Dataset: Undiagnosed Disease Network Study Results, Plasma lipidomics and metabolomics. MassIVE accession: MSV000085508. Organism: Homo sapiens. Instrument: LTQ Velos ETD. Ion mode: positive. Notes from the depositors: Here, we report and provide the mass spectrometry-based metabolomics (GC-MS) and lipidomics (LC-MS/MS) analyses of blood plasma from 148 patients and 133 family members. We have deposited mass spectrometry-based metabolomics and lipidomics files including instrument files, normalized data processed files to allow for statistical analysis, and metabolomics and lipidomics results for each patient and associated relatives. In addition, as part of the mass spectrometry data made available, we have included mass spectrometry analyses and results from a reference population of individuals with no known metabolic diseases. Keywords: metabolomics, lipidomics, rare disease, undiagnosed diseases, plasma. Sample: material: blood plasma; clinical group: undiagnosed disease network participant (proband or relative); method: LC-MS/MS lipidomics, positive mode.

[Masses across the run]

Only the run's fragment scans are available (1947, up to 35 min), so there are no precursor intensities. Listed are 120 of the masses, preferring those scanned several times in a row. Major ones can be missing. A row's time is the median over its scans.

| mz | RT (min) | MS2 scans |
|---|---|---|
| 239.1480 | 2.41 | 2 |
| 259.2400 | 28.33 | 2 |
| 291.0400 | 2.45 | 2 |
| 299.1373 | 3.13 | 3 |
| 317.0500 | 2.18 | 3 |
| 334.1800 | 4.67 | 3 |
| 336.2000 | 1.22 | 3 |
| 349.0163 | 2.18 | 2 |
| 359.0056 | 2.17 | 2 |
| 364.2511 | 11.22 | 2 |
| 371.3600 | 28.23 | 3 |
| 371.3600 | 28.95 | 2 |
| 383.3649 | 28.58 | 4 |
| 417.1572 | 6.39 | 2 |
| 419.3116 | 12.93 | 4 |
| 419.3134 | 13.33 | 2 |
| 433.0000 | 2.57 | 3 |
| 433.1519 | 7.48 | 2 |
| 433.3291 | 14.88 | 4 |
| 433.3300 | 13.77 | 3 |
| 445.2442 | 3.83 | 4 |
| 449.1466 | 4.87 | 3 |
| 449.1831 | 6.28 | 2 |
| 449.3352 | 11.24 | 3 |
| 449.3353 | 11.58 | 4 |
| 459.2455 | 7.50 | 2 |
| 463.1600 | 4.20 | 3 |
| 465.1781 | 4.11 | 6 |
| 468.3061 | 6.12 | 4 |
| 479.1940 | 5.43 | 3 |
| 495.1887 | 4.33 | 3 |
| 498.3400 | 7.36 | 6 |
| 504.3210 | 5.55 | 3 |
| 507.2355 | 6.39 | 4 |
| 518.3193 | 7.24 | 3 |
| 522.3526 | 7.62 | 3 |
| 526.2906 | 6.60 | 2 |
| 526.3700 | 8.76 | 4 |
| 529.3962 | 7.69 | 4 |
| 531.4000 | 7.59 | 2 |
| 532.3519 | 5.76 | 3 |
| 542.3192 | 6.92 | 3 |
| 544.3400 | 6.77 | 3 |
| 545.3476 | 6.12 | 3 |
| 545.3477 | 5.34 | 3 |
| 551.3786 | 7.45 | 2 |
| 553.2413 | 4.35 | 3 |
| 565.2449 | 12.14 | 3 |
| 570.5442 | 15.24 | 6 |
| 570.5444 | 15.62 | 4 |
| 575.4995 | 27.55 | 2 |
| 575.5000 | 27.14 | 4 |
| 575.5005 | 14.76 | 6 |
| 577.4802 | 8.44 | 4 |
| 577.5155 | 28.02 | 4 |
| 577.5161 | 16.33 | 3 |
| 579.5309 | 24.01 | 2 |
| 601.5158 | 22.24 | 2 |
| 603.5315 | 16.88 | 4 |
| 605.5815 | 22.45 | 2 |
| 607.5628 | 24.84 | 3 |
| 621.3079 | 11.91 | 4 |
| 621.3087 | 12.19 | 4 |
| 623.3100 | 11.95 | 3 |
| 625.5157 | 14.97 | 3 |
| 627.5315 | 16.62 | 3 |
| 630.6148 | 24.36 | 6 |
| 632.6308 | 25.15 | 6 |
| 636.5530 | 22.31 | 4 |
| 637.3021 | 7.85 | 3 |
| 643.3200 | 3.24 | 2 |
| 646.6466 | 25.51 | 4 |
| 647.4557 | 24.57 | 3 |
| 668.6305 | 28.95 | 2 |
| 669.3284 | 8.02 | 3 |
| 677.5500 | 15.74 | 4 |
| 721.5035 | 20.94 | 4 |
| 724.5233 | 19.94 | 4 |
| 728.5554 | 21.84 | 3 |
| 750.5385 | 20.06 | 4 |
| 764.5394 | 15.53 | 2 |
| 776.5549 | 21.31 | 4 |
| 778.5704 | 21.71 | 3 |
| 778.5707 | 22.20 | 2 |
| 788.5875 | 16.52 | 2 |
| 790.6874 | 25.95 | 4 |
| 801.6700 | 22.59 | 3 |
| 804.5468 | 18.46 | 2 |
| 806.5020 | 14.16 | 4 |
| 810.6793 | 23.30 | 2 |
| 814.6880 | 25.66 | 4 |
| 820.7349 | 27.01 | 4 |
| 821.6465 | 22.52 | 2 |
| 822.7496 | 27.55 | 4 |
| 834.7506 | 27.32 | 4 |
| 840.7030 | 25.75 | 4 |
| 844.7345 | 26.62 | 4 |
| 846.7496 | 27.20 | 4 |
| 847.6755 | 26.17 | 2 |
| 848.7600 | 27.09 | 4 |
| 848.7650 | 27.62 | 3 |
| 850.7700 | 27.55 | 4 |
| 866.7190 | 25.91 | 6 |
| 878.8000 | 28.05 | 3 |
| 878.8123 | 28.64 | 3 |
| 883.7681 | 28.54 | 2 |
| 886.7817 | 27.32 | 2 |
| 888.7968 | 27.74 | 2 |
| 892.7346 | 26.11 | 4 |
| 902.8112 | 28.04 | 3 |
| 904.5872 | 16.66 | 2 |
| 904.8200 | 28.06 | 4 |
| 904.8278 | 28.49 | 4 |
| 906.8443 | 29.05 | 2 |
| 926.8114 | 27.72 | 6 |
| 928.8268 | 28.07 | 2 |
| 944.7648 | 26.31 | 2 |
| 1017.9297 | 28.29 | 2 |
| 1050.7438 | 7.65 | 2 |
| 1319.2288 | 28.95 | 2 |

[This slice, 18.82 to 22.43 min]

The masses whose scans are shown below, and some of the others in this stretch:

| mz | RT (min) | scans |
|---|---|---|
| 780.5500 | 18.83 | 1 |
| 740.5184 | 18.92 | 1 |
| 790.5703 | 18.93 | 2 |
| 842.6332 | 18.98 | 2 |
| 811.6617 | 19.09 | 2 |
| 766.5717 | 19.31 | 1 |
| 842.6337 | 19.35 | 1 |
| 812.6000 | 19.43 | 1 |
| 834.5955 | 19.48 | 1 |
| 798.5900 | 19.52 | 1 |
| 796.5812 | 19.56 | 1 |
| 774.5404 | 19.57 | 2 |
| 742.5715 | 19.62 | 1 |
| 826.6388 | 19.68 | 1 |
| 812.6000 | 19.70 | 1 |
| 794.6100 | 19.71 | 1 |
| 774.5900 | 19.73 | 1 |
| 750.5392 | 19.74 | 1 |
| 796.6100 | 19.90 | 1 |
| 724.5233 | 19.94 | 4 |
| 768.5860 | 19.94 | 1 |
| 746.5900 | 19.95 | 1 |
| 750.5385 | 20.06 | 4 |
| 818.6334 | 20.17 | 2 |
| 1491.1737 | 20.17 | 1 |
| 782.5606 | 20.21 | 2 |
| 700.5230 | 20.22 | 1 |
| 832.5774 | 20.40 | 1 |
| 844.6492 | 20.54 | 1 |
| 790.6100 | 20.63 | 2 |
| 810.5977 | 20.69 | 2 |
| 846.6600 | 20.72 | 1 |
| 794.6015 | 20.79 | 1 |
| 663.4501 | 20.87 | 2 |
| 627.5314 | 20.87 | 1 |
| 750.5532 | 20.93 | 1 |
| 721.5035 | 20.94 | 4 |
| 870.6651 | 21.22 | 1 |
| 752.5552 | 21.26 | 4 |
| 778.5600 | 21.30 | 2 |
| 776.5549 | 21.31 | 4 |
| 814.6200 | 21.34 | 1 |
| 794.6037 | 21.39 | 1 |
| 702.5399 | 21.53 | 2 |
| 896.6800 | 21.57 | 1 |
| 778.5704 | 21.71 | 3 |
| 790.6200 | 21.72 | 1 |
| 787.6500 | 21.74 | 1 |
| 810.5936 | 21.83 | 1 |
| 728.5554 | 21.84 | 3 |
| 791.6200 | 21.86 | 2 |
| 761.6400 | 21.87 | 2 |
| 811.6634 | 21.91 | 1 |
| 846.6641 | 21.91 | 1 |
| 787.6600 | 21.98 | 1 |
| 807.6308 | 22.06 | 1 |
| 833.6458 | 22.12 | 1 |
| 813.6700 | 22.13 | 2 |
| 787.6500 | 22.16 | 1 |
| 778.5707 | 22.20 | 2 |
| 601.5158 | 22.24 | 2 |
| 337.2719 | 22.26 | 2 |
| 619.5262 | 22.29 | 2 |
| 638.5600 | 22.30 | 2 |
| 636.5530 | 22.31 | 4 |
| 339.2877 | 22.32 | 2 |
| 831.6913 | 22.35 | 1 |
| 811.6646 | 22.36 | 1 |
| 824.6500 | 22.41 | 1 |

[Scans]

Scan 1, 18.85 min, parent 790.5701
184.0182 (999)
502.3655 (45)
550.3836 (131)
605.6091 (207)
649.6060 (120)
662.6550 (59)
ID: Ion formula probably C46H81NO7P+. Some main peaks are unassigned, so the spectrum may be mixed.

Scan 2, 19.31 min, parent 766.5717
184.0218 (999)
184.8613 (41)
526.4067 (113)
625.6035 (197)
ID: Ion formula probably C44H81NO7P+. This scan alone may not settle the call. Some main peaks are unassigned, so the spectrum may be mixed.

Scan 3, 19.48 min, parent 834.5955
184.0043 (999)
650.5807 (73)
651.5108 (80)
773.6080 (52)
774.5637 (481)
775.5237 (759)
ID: Neutral losses: C3H9N to 775.5237. Ion formula probably C48H85NO8P+. This scan alone may not settle the call.

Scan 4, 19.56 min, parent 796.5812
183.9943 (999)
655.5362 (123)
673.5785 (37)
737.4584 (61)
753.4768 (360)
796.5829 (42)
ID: Ion formula probably C45H83NO8P+. (p = 0.61)

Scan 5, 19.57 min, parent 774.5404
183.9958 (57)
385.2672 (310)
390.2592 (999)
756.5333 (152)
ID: Neutral losses: H2O to 756.5333. Ion formula probably C45H77NO7P+.

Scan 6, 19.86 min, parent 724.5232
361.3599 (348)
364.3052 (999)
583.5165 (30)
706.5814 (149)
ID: Ion formula probably C41H75NO7P+. This scan alone may not settle the call.

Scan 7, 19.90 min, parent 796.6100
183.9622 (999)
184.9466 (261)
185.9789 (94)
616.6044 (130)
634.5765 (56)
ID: Ion formula probably C46H85NO7P+. The selected precursor is its M+2 isotope peak.

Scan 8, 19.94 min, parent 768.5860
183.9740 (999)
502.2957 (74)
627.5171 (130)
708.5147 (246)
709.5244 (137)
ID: Ion formula probably C44H83NO7P+. Some main peaks are unassigned, so the spectrum may be mixed.

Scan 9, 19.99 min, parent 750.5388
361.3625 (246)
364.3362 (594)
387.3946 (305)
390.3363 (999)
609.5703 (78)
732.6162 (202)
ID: Ion formula C43H77NO7P+; adduct and structure open. This scan alone may not settle the call.

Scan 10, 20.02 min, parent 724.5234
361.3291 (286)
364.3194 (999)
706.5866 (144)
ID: Ion formula probably C41H75NO7P+. (p = 0.81) Likely class: Glycerophospholipids. This scan alone may not settle the call.

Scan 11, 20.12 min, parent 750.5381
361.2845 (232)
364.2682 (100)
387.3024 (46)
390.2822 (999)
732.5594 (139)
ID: Ion formula probably C43H77NO7P+.

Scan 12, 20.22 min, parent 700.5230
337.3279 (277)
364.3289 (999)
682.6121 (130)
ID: Ion formula probably C39H75NO7P+. This scan alone may not settle the call.

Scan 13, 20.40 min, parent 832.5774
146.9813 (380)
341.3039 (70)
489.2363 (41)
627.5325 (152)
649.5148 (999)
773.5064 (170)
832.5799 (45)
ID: Neutral losses: C3H9N to 773.5064. A weak lead: PC 38:4, C46H84NO8P, [M+Na]+. (p = 0.50)

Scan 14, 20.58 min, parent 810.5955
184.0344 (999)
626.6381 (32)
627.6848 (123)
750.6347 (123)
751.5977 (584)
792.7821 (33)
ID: Ion formula probably C46H85NO8P+.

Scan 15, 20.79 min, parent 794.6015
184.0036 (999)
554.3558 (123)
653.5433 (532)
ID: Ion formula probably C46H85NO7P+.

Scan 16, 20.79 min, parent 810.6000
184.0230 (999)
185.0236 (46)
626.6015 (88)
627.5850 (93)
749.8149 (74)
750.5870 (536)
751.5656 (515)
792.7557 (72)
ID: Ion C46H85NO8P+, likely [M+H]+ of C46H84NO8P; structure open.

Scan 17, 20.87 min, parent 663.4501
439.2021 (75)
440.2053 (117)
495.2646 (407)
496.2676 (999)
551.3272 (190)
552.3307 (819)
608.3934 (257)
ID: Likely Tris(2,4-di-tert-butylphenyl)phosphate, CC(C)(C)c1ccc(OP(=O)(Oc2ccc(C(C)(C)C)cc2C(C)(C)C)Oc2ccc(C(C)(C)C)cc2C(C)(C)C)c(C(C)(C)C)c1 (C42H63O4P, [M+H]+). Some main peaks are unassigned, so the spectrum may be mixed.

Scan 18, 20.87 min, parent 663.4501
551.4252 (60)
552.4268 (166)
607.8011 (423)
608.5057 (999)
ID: Ion formula C42H64O4P+; adduct and structure open. This scan alone may not settle the call. Some main peaks are unassigned, so the spectrum may be mixed.

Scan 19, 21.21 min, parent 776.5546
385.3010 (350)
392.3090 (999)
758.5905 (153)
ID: Ion formula C45H79NO7P+; adduct and structure open. This scan alone may not settle the call.

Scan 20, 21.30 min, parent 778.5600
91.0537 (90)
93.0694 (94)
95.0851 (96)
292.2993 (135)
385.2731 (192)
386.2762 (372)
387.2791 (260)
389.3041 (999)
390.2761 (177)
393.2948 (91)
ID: By mass alone: 95.0851 C7H11+, 93.0694 C7H9+, 91.0537 C7H7+.

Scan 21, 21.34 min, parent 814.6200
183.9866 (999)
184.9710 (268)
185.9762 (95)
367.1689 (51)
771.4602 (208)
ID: Ion formula probably C46H87NO8P+. The selected precursor is its M+2 isotope peak.

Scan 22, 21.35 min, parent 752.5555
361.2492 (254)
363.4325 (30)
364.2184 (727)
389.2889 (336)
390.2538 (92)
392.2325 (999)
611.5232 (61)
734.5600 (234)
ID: Probably PE 38:3, C43H80NO8P, as [M+H-H2O]+. (p = 0.72)

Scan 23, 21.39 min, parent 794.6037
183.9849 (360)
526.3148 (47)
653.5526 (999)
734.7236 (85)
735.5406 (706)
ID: Ion formula probably C46H85NO7P+. This scan alone may not settle the call. Some main peaks are unassigned, so the spectrum may be mixed.

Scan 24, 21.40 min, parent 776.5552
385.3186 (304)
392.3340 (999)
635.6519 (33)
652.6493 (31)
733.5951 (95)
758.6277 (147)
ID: Ion formula C45H79NO7P+; adduct and structure open. This scan alone may not settle the call.

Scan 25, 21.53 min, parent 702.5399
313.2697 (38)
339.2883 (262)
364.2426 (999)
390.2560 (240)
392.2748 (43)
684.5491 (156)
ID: Ion formula C39H77NO7P+; adduct and structure open. This scan alone may not settle the call.

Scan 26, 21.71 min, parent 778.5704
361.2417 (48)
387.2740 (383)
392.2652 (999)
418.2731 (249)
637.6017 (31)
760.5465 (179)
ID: Ion formula probably C45H81NO7P+.

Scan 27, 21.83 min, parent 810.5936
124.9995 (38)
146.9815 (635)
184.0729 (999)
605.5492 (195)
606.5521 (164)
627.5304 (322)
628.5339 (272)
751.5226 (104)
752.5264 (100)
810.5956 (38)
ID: Neutral losses: C3H9N to 751.5226. Ion formula C44H86NNaO8P+; adduct and structure open. This scan alone may not settle the call. (p = 0.92)

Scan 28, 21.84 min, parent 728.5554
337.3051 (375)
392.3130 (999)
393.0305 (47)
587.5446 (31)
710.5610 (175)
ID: Ion formula probably C41H79NO7P+. This scan alone may not settle the call.

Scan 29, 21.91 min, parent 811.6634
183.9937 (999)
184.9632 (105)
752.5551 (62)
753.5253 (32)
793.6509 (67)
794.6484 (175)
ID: Probably SM 42:3;O2, C47H91N2O6P, as [M+H]+. This scan alone may not settle the call. (p = 0.88)

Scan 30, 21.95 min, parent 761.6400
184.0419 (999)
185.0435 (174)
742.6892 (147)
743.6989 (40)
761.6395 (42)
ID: Ion formula probably C43H88N2O6P+. The selected precursor is its M+2 isotope peak.

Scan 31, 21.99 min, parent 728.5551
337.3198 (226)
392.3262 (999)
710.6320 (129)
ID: Ion formula probably C41H79NO7P+. (p = 0.82) Likely class: Glycerophospholipids.

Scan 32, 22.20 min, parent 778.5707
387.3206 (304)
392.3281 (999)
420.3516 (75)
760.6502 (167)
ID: Ion formula C45H81NO7P+; adduct and structure open. (p = 0.98) Likely class: Glycerophospholipids. This scan alone may not settle the call.

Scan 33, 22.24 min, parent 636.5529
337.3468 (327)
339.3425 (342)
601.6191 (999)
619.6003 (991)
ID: Ion formula C39H74NO5+; adduct and structure open. This scan alone may not settle the call. Some main peaks are unassigned, so the spectrum may be mixed.

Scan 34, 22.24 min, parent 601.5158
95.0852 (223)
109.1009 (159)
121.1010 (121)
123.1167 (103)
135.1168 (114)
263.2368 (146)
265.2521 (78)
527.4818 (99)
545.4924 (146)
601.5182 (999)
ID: Ion formula probably C39H69O4+. (p = 0.85)

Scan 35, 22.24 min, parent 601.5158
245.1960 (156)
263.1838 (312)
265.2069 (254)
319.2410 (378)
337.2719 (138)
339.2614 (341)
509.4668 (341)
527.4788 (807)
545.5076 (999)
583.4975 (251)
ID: Ion formula probably C39H69O4+. This scan alone may not settle the call.

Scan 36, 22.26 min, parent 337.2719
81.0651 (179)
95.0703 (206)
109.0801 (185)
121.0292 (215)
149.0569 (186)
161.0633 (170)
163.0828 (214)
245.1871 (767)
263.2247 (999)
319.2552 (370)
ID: Ion formula C21H37O3+; adduct and structure open. This scan alone may not settle the call. Some main peaks are unassigned, so the spectrum may be mixed.

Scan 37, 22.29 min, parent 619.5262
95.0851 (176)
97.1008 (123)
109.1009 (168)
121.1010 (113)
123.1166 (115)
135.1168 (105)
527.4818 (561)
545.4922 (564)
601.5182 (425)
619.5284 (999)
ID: Neutral losses: H2O to 601.5182. Ion C39H71O5+, likely [M+H]+ of C39H70O5; structure open. (p = 0.85)

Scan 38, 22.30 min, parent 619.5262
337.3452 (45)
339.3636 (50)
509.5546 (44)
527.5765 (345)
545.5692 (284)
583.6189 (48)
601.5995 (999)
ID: Ion formula probably C39H71O5+. This scan alone may not settle the call. Some main peaks are unassigned, so the spectrum may be mixed.

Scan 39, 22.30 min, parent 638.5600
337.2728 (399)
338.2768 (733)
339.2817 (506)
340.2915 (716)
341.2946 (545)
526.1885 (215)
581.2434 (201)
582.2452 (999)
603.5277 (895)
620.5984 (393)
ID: Ion formula probably C39H74NO5+. The selected precursor is its M+2 isotope peak.

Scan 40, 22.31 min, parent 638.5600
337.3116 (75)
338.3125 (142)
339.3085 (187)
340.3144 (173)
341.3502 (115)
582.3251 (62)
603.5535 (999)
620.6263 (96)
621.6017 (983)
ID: Ion formula probably C39H74NO5+. The selected precursor is its M+2 isotope peak.

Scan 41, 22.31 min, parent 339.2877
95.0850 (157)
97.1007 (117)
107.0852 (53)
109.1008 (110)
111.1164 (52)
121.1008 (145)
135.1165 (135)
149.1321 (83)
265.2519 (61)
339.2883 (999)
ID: Ion C21H39O3+, likely [M+H-H2O]+ of C21H40O4; structure open. (p = 0.84)

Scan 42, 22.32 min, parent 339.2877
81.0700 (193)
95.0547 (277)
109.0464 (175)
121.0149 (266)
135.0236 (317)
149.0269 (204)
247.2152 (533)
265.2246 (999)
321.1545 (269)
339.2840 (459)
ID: Ion formula C21H39O3+; adduct and structure open. This scan alone may not settle the call. Some main peaks are unassigned, so the spectrum may be mixed.

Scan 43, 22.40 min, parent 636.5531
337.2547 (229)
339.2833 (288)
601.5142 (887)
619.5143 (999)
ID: Elutes with scan 37, and together they fit one molecule, C39H70O5, as [M+H]+ there and [M+NH4]+ here. The ion is then C39H74NO5+.

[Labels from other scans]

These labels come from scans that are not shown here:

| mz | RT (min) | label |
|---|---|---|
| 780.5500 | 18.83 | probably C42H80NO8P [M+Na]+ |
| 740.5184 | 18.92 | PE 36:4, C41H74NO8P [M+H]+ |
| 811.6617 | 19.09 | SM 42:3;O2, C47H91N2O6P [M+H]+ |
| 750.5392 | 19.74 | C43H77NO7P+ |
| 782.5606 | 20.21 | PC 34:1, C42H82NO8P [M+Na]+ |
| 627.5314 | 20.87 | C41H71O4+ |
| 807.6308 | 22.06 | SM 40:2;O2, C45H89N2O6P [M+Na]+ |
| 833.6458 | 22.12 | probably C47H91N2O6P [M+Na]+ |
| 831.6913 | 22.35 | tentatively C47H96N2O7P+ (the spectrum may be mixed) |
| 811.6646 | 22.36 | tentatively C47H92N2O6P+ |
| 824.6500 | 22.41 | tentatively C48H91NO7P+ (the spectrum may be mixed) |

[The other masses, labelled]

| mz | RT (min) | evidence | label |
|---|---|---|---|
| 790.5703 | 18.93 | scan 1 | tentatively C46H81NO7P+ (the spectrum may be mixed) |
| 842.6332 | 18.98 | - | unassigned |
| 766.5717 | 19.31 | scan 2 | tentatively C44H81NO7P+ (the spectrum may be mixed) |
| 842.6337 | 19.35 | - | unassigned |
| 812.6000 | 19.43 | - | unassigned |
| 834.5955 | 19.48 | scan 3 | tentatively C48H85NO8P+ |
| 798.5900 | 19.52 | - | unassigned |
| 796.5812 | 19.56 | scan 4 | tentatively C45H83NO8P+ |
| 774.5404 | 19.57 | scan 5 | tentatively C45H77NO7P+ |
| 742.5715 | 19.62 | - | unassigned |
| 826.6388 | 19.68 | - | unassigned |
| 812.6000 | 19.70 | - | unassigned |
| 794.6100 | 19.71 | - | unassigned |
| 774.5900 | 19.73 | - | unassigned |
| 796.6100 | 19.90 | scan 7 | perhaps an isotope peak of C46H85NO7P+ |
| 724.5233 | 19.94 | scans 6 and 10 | tentatively C41H75NO7P+ |
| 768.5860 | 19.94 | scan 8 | tentatively C44H83NO7P+ (the spectrum may be mixed) |
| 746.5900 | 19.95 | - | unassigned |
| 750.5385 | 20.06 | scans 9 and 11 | probably C43H77NO7P+ |
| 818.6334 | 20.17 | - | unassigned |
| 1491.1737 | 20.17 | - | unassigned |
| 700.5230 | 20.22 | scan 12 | tentatively C39H75NO7P+ |
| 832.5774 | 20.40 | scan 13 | tentatively PC 38:4, C46H84NO8P [M+Na]+ |
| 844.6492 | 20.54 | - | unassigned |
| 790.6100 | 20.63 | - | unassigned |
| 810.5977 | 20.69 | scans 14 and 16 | probably C46H84NO8P [M+H]+ |
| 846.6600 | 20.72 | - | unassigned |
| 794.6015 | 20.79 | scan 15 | tentatively C46H85NO7P+ |
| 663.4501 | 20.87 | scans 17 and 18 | likely Tris(2,4-di-tert-butylphenyl)phosphate, C42H63O4P [M+H]+ (the spectrum may be mixed), usually a lab contaminant |
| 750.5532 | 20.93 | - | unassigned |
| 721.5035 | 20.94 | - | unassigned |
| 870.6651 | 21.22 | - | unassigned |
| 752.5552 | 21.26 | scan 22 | likely PE 38:3, C43H80NO8P [M+H-H2O]+ |
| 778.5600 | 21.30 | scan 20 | unassigned |
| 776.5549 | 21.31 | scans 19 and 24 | probably C45H79NO7P+ |
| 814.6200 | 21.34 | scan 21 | perhaps an isotope peak of C46H87NO8P+ |
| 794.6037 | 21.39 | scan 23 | tentatively C46H85NO7P+ (the spectrum may be mixed) |
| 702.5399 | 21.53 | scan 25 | probably C39H77NO7P+ |
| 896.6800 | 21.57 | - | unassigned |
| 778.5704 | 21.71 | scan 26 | tentatively C45H81NO7P+ |
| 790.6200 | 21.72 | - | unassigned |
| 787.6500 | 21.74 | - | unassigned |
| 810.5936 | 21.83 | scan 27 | probably C44H86NNaO8P+ |
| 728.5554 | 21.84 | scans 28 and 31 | tentatively C41H79NO7P+ |
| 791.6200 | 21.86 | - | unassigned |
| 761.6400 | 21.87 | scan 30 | perhaps an isotope peak of C43H88N2O6P+ |
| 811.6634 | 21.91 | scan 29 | likely SM 42:3;O2, C47H91N2O6P [M+H]+ |
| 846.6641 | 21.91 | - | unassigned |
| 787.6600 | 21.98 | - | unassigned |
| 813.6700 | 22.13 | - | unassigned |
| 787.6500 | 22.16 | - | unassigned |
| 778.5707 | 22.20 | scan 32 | probably C45H81NO7P+ |
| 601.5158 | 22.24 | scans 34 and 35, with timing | probably [M+H-H2O]+ of the molecule that gives 619.5262 (C39H70O5) |
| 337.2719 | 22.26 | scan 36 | probably C21H37O3+ (the spectrum may be mixed) |
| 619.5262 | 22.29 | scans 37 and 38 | probably C39H70O5 [M+H]+ |
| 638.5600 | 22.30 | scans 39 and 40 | perhaps an isotope peak of C39H74NO5+ |
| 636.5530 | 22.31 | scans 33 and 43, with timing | probably [M+NH4]+ of the molecule that gives 619.5262 (C39H70O5) |
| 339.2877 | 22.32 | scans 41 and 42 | probably C21H40O4 [M+H-H2O]+ |

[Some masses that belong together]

- At 22.29 min, 3 masses probably come from one molecule, C39H70O5: 619.5262 [M+H]+, 636.5530 [M+NH4]+ and 601.5158 [M+H-H2O]+.